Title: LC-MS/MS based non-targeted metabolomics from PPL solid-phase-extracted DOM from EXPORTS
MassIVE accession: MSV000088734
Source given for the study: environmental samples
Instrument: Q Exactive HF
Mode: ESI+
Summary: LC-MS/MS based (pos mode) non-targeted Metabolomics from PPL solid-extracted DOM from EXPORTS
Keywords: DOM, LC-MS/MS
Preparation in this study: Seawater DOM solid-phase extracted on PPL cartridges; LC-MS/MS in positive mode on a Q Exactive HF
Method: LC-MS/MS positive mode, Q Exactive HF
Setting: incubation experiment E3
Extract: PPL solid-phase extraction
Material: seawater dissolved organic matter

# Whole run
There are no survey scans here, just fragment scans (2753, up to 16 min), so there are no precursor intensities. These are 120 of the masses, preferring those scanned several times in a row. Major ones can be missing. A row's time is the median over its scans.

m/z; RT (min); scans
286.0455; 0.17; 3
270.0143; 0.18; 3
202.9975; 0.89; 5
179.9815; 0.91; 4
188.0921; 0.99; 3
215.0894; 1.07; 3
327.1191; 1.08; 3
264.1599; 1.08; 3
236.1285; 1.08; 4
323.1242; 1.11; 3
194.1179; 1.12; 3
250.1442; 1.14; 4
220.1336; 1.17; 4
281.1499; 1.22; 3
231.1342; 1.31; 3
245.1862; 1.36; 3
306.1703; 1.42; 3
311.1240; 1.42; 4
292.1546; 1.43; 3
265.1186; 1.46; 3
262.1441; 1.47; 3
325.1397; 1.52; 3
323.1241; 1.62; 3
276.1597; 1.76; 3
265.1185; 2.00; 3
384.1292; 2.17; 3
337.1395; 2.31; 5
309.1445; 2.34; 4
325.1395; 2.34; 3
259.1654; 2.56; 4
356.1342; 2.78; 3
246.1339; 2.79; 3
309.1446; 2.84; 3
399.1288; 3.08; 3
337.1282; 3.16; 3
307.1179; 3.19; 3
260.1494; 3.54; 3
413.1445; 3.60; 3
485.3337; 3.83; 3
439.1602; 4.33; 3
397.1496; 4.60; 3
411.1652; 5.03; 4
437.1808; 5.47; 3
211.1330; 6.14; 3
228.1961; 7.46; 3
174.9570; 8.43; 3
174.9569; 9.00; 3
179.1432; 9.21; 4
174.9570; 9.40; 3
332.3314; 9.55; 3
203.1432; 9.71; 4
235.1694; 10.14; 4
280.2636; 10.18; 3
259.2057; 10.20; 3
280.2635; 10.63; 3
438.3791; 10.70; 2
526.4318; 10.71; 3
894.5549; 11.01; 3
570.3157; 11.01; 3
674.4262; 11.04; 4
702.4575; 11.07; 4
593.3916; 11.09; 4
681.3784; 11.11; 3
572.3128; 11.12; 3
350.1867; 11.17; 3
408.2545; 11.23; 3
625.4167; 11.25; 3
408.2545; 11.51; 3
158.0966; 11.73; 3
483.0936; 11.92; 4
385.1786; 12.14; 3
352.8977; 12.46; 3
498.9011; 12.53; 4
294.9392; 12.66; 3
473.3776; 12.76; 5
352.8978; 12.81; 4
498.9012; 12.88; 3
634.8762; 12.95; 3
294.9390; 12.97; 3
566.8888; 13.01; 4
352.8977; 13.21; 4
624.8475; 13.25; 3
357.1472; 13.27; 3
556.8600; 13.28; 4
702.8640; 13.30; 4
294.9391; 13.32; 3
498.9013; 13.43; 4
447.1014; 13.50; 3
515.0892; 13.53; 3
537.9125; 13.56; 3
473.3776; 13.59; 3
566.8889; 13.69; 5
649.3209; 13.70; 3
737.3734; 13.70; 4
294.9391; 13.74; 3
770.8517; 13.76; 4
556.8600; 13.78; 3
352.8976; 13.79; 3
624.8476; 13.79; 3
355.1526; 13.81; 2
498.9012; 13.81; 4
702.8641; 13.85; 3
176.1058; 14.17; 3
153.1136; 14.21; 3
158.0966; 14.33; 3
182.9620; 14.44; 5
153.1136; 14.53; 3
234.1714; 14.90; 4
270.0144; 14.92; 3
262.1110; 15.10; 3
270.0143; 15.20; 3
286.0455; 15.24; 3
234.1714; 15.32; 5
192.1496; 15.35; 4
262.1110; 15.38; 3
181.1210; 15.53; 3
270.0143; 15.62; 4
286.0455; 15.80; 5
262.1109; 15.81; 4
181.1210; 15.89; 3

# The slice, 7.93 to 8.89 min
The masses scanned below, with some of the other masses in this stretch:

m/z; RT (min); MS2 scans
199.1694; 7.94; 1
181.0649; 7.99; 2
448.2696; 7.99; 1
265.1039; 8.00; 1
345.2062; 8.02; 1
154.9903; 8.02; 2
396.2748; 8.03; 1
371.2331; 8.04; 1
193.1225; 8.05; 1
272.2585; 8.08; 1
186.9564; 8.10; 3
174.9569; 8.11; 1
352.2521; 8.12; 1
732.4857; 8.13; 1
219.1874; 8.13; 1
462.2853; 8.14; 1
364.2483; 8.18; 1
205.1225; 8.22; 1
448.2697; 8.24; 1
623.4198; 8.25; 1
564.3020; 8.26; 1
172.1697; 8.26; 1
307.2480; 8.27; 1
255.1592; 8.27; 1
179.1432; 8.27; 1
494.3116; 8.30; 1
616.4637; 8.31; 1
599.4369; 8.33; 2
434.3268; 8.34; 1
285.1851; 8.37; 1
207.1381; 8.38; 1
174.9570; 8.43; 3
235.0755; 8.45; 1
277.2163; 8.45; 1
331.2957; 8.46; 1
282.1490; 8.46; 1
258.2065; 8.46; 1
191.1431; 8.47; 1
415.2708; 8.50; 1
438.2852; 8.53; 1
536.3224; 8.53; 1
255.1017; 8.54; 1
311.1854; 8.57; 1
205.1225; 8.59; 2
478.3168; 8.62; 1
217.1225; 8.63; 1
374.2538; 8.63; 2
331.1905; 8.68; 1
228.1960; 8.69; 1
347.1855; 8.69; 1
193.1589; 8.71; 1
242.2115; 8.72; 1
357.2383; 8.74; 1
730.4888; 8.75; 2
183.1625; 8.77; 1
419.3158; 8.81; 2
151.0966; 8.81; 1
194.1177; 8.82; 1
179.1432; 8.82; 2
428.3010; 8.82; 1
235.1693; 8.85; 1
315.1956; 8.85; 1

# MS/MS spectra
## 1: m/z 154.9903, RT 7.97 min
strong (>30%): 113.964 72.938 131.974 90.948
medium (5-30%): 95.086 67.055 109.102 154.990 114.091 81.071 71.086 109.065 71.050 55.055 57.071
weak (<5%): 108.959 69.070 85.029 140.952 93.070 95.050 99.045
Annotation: Likely inorganic or metal-containing ion. Estimated probability 0.80.

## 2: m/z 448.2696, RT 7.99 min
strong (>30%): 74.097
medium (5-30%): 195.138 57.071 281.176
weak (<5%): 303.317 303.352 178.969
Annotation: By mass alone: 74.097 C4H12N+, 57.071 C4H9+. No confident formula. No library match.

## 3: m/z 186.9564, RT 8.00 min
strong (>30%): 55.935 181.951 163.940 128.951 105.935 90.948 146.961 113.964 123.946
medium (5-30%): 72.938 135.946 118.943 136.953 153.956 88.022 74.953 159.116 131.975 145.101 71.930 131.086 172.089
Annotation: Likely inorganic or metal-containing ion. Estimated probability 0.80.

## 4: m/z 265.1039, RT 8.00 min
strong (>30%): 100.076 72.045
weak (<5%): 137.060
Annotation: By mass alone: 100.076 C5H10NO+, 72.045 C3H6NO+. Formula candidates: C10H21N2O2S2+ 0.19. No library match.

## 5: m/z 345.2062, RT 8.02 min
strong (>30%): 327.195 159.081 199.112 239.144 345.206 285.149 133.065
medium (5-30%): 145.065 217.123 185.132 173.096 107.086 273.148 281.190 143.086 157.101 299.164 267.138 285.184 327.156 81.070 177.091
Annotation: Likely formula C21H28O4 ([M+H]+, ion C21H29O4+). Estimated probability 0.72.
Ranked candidates for C21H28O4 [M+H]+: Methyl 15-hydroxy-7-oxodehydroabietate, COC(=O)C1(C)CCCC2(C)c3ccc(C(C)(C)O)cc3C(=O)CC12 (8%) | CC(C)c1cc2c(cc1C(=O)O)C1(C)CCCC(C)(C(=O)O)C1CC2 (7%) | CC12CCC3c4ccc(O)cc4CCC3C1C(CCC(=O)O)CC2O (4%) | CCC(C)(O)c1ccc2c(c1)C(=O)CC1C(C)(C(=O)O)CCCC21C (in silico) (3%) | other (78%)
Peak formulas, by exact mass: 345.206: precursor | 285.149: C18H21O3+ loss of C3H8O | 239.144: C17H19O+ loss of C4H10O3 | 217.123: C14H17O2+ loss of C7H12O2 | 199.112: C14H15O+ loss of C7H14O3 | 177.091: C11H13O2+ loss of C10H16O2 | 173.096: C12H13O+ loss of C9H16O3 | 159.081: C11H11O+ loss of C10H18O3 | 157.101: C12H13+ loss of C9H16O4 | 145.065: C10H9O+ | 143.086: C11H11+ | 133.065: C9H9O+ | 107.086: C8H11+ | 81.070: C6H9+

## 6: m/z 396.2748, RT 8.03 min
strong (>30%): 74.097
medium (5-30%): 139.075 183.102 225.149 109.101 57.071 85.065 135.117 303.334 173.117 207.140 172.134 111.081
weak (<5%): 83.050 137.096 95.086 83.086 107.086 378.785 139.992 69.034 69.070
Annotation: Composition C22H38NO5+; not identified further. Estimated probability 0.99.
Peak formulas, by exact mass: 225.149: C13H21O3+ loss of C9H17NO2 | 207.140: C13H19O2+ loss of C9H19NO3 | 183.102: C10H15O3+ | 173.117: C9H17O3+ | 172.134: C9H18NO2+ | 139.075: C8H11O2+ | 137.096: C9H13O+ | 135.117: C10H15+ | 111.081: C7H11O+ | 109.101: C8H13+ | 95.086: C7H11+ | 85.065: C5H9O+ | 83.086: C6H11+ | 83.050: C5H7O+ | 74.097: C4H12N+ | 57.071: C4H9+

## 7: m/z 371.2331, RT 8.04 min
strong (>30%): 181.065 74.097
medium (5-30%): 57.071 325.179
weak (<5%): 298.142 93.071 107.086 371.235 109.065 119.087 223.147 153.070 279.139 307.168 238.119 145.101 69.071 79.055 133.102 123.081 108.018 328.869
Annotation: Best ion formula, uncertain: C22H31N2O3+. Estimated probability 0.76.
Peak formulas, by exact mass: 371.235: precursor | 181.065: C13H9O+ loss of C9H22N2O2 | 107.086: C8H11+ | 93.071: C7H9+ | 74.097: C4H12N+ | 57.071: C4H9+

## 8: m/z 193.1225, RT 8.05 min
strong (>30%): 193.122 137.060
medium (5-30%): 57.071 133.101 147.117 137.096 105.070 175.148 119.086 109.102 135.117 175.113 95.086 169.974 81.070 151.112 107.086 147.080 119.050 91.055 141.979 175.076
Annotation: Likely formula C12H16O2 ([M+H]+, ion C12H17O2+). Estimated probability 0.75.
Peak formulas, by exact mass: 193.122: precursor | 175.113: C12H15O+ loss of H2O | 151.112: C10H15O+ loss of C2H2O | 147.117: C11H15+ loss of CH2O2 | 147.080: C10H11O+ loss of C2H6O | 137.096: C9H13O+ loss of C3H4O | 137.060: C8H9O2+ loss of C4H8 | 135.117: C10H15+ loss of C2H2O2 | 133.101: C10H13+ loss of C2H4O2 | 119.086: C9H11+ loss of C3H6O2 | 119.050: C8H7O+ loss of C4H10O | 109.102: C8H13+ loss of C4H4O2 | 107.086: C8H11+ loss of C4H6O2 | 105.070: C8H9+ loss of C4H8O2 | 95.086: C7H11+ loss of C5H6O2 | 91.055: C7H7+ loss of C5H10O2 | 81.070: C6H9+ loss of C6H8O2 | 57.071: C4H9+ loss of C8H8O2

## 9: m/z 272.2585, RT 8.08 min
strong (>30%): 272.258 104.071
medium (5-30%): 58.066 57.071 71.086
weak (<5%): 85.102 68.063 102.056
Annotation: [M+H]+ of C16H33NO2; probably 2-(Dodecyldimethylammonio)acetate, CCCCCCCCCCCC[N+](C)(C)CC(=O)[O-] or a near isomer. Estimated probability 0.82. Class: Carboxylic acids and derivatives.
Peak formulas, by exact mass: 272.258: precursor | 104.071: C4H10NO2+ loss of C12H24 | 85.102: C6H13+ loss of C10H21NO2 | 71.086: C5H11+ | 58.066: C3H8N+ | 57.071: C4H9+

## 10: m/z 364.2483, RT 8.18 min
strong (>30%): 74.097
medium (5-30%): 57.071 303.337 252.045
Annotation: Composition C21H34NO4+; not identified further. Estimated probability 0.93.
Peak formulas, by exact mass: 74.097: C4H12N+ | 57.071: C4H9+

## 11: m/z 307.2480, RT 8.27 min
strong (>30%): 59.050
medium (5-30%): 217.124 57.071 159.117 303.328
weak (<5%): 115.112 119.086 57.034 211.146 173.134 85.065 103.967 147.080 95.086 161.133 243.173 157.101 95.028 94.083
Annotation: Likely formula C16H34O5 ([M+H]+, ion C16H35O5+). Estimated probability 0.93. Class: Organooxygen compounds.
Peak formulas, by exact mass: 159.117: C12H15+ | 119.086: C9H11+ | 115.112: C7H15O+ loss of C9H20O4 | 59.050: C3H7O+ | 57.071: C4H9+

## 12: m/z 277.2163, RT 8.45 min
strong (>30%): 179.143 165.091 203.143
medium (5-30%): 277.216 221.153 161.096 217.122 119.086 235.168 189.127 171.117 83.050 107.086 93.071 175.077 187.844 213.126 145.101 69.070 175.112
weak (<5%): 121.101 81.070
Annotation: Composition C18H29O2+; not identified further. Estimated probability 0.98.
Peak formulas, by exact mass: 277.216: precursor | 203.143: C14H19O+ loss of C4H10O | 179.143: C12H19O+ loss of C6H10O | 175.112: C12H15O+ loss of C6H14O | 165.091: C10H13O2+ loss of C8H16 | 161.096: C11H13O+ loss of C7H16O | 145.101: C11H13+ loss of C7H16O2 | 121.101: C9H13+ loss of C9H16O2 | 119.086: C9H11+ loss of C9H18O2 | 107.086: C8H11+ loss of C10H18O2 | 93.071: C7H9+ loss of C11H20O2 | 83.050: C5H7O+ loss of C13H22O | 81.070: C6H9+ loss of C12H20O2 | 69.070: C5H9+

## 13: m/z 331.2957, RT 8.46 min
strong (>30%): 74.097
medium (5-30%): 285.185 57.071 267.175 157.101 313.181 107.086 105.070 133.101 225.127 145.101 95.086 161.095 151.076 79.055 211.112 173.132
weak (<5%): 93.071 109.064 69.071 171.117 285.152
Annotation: Composition C18H39N2O3+; not identified further. This ion alone may not settle the call. Estimated probability 0.91.
Peak formulas, by exact mass: 173.132: C13H17+ | 171.117: C13H15+ | 157.101: C12H13+ | 151.076: C9H11O2+ | 145.101: C11H13+ | 133.101: C10H13+ | 109.064: C7H9O+ | 107.086: C8H11+ | 105.070: C8H9+ | 95.086: C7H11+ | 93.071: C7H9+ | 79.055: C6H7+ | 74.097: C4H12N+ | 69.071: C5H9+ | 57.071: C4H9+

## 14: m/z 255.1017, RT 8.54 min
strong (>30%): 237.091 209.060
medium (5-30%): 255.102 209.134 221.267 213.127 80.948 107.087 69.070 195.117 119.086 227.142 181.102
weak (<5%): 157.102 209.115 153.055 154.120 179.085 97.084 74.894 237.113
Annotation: Likely formula C16H14O3 ([M+H]+, ion C16H15O3+). Estimated probability 0.98.
Peak formulas, by exact mass: 255.102: precursor | 237.091: C16H13O2+ loss of H2O | 209.060: C14H9O2+ loss of C2H6O | 181.102: C14H13+ loss of C2H2O3 | 157.102: C12H13+ loss of C4H2O3 | 153.055: C8H9O3+ loss of C8H6 | 119.086: C9H11+ loss of C7H4O3 | 107.087: C8H11+ loss of C8H4O3 | 69.070: C5H9+ loss of C11H6O3

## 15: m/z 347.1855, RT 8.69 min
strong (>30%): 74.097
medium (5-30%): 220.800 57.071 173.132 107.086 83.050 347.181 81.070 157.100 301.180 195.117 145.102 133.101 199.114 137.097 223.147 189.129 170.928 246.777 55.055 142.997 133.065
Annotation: Composition C20H27O5+; not identified further. Much of the strong signal is not assigned to this ion.

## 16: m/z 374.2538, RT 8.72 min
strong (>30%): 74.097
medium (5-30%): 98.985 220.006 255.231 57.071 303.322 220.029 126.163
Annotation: Best ion formula, uncertain: C19H36NO6+. This scan alone may not settle the call. Estimated probability 0.77.
Peak formulas, by exact mass: 74.097: C4H12N+ | 57.071: C4H9+

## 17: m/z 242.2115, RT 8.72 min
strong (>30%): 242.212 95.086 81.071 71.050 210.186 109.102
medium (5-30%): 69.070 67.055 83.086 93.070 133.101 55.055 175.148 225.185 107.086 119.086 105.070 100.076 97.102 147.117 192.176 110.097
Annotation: [M+H]+ of C14H27NO2; a weak lead is methyl (Z)-13-aminotridec-8-enoate, COC(=O)CCCCCCC=CCCCCN or something close to it. Estimated probability 0.52.
Peak formulas, by exact mass: 242.212: precursor | 225.185: C14H25O2+ loss of NH3 | 210.186: C13H24NO+ loss of CH4O | 192.176: C13H22N+ | 175.148: C13H19+ | 147.117: C11H15+ | 133.101: C10H13+ | 119.086: C9H11+ | 110.097: C7H12N+ loss of C7H16O2 | 109.102: C8H13+ loss of C6H15NO2 | 107.086: C8H11+ | 105.070: C8H9+ | 100.076: C5H10NO+ loss of C9H18O | 97.102: C7H13+ loss of C7H15NO2 | 95.086: C7H11+ loss of C7H17NO2 | 93.070: C7H9+ | 83.086: C6H11+ loss of C8H17NO2 | 81.071: C6H9+ loss of C8H19NO2 | 71.050: C4H7O+ loss of C10H21NO | 69.070: C5H9+ loss of C9H19NO2 | 67.055: C5H7+ loss of C9H21NO2 | 55.055: C4H7+ loss of C10H21NO2

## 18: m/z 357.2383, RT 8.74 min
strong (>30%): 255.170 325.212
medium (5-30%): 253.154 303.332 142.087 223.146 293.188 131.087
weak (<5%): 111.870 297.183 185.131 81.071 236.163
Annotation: Best ion formula, uncertain: C18H33N2O5+. Estimated probability 0.85.
Peak formulas, by exact mass: 325.212: C17H29N2O4+ loss of CH4O | 297.183: C15H25N2O4+ loss of C3H8O | 255.170: C13H23N2O3+ loss of C5H10O2 | 223.146: C12H19N2O2+ loss of C6H14O3 | 142.087: C7H12NO2+ | 131.087: C10H11+ | 81.071: C6H9+

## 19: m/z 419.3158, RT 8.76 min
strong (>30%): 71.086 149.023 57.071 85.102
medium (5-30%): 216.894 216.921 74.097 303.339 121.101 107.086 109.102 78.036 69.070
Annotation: [M+H]+ of C26H42O4; a weak lead is Diisononyl phthalate, CC(C)CCCCCCOC(=O)c1ccccc1C(=O)OCCCCCCC(C)C or something close to it. Estimated probability 0.59. Class: Benzene and substituted derivatives.
Peak formulas, by exact mass: 149.023: C8H5O3+ | 121.101: C9H13+ | 109.102: C8H13+ | 107.086: C8H11+ | 85.102: C6H13+ | 71.086: C5H11+ | 69.070: C5H9+ | 57.071: C4H9+

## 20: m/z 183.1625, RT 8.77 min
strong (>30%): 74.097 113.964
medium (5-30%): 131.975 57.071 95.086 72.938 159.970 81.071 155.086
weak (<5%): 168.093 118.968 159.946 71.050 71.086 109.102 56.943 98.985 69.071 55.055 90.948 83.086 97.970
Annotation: By mass alone: 74.097 C4H12N+. No confident formula. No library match.

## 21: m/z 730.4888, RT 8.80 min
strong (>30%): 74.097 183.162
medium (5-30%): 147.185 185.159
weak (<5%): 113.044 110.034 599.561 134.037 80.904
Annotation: By mass alone: 74.097 C4H12N+. Formula candidates: C42H68NO9+ 0.29. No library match.

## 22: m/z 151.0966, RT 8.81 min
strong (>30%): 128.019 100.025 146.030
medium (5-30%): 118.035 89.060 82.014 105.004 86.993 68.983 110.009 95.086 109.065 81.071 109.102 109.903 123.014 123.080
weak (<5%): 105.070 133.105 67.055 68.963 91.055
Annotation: Composition C6H15O4+; not identified further. Much of the strong signal is not assigned to this ion.

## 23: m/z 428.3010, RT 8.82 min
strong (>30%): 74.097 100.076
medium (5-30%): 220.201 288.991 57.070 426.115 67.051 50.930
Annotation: Formula candidates: C23H42NO6+ 0.66. If C23H42NO6+: peaks explained: 100.076 C5H10NO+, 74.097 C4H12N+, 57.070 C4H9+. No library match.

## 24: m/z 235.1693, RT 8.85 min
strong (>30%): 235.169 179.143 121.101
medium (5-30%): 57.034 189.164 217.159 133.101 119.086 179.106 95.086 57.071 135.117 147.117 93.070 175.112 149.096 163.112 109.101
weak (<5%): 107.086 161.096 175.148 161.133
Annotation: Likely formula C15H22O2 ([M+H]+, ion C15H23O2+). Estimated probability 0.88.
Peak formulas, by exact mass: 235.169: precursor | 217.159: C15H21O+ loss of H2O | 189.164: C14H21+ loss of CH2O2 | 179.143: C12H19O+ loss of C3H4O | 179.106: C11H15O2+ loss of C4H8 | 175.148: C13H19+ loss of C2H4O2 | 175.112: C12H15O+ loss of C3H8O | 163.112: C11H15O+ loss of C4H8O | 161.133: C12H17+ loss of C3H6O2 | 161.096: C11H13O+ loss of C4H10O | 149.096: C10H13O+ loss of C5H10O | 147.117: C11H15+ loss of C4H8O2 | 135.117: C10H15+ loss of C5H8O2 | 133.101: C10H13+ loss of C5H10O2 | 121.101: C9H13+ loss of C6H10O2 | 119.086: C9H11+ loss of C6H12O2 | 109.101: C8H13+ loss of C7H10O2 | 107.086: C8H11+ loss of C7H12O2 | 95.086: C7H11+ loss of C8H12O2 | 93.070: C7H9+ loss of C8H14O2 | 57.071: C4H9+ loss of C11H14O2 | 57.034: C3H5O+ loss of C12H18O

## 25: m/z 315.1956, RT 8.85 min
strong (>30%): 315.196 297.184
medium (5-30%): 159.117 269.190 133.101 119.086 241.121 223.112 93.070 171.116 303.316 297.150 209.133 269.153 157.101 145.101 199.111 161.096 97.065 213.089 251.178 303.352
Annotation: Composition C20H27O3+; not identified further.

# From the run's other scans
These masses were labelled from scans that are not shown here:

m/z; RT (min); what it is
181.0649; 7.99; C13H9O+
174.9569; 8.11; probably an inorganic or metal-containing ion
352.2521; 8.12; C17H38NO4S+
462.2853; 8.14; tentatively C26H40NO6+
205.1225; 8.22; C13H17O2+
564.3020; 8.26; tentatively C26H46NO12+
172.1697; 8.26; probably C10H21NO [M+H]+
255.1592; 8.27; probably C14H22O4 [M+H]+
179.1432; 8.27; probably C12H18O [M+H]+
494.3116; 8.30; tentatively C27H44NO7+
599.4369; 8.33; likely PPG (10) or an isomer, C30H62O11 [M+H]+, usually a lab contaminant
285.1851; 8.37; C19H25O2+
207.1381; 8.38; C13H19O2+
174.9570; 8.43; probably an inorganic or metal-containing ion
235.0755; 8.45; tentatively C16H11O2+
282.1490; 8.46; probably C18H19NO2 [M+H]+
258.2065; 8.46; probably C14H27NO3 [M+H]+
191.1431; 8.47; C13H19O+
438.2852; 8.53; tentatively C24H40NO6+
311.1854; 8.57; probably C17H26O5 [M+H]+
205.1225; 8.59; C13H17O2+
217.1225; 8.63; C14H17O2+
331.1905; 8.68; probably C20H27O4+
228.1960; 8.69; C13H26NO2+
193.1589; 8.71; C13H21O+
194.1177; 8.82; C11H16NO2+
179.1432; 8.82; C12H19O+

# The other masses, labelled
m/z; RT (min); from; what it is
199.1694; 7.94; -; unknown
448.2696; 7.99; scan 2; unknown
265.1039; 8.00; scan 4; unknown
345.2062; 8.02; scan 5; probably C21H28O4 [M+H]+
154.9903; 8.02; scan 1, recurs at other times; probably an inorganic or metal-containing ion (perhaps background, or a peak's tail)
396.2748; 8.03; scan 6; C22H38NO5+
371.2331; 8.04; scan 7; tentatively C22H31N2O3+
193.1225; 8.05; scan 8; probably C12H16O2 [M+H]+
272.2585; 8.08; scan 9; likely 2-(Dodecyldimethylammonio)acetate or an isomer, C16H33NO2 [M+H]+, usually a lab contaminant
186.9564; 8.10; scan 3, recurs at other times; probably an inorganic or metal-containing ion (perhaps background, or a peak's tail)
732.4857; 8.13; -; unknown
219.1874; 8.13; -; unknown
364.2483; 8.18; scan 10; C21H34NO4+
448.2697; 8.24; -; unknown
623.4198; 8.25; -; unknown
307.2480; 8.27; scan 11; probably C16H34O5 [M+H]+
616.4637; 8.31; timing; probably [M+NH4]+ of the molecule that gives 599.4369 (likely PPG (10) or an isomer), usually a lab contaminant
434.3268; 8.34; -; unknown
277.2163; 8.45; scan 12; C18H29O2+
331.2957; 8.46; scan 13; probably C18H39N2O3+
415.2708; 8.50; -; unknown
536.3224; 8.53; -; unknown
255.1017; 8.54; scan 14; probably C16H14O3 [M+H]+
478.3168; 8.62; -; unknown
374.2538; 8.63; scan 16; tentatively C19H36NO6+
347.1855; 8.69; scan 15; probably C20H27O5+ (the spectrum may be mixed)
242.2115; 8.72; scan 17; tentatively methyl (Z)-13-aminotridec-8-enoate or an isomer, C14H27NO2 [M+H]+
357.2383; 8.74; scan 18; tentatively C18H33N2O5+
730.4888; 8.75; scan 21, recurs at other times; unknown (perhaps background, or a peak's tail)
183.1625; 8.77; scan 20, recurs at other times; unknown (perhaps background, or a peak's tail)
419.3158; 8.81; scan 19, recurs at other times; tentatively Diisononyl phthalate or an isomer, C26H42O4 [M+H]+, usually a lab contaminant (perhaps background, or a peak's tail)
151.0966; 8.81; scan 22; probably C6H15O4+ (the spectrum may be mixed)
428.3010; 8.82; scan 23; unknown
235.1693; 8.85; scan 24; probably C15H22O2 [M+H]+
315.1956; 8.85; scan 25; probably C20H27O3+

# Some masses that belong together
- At 8.33 min, 2 masses probably come from one molecule, likely PPG (10) or an isomer (C30H62O11), usually a lab contaminant: 599.4369 [M+H]+ and 616.4637 [M+NH4]+.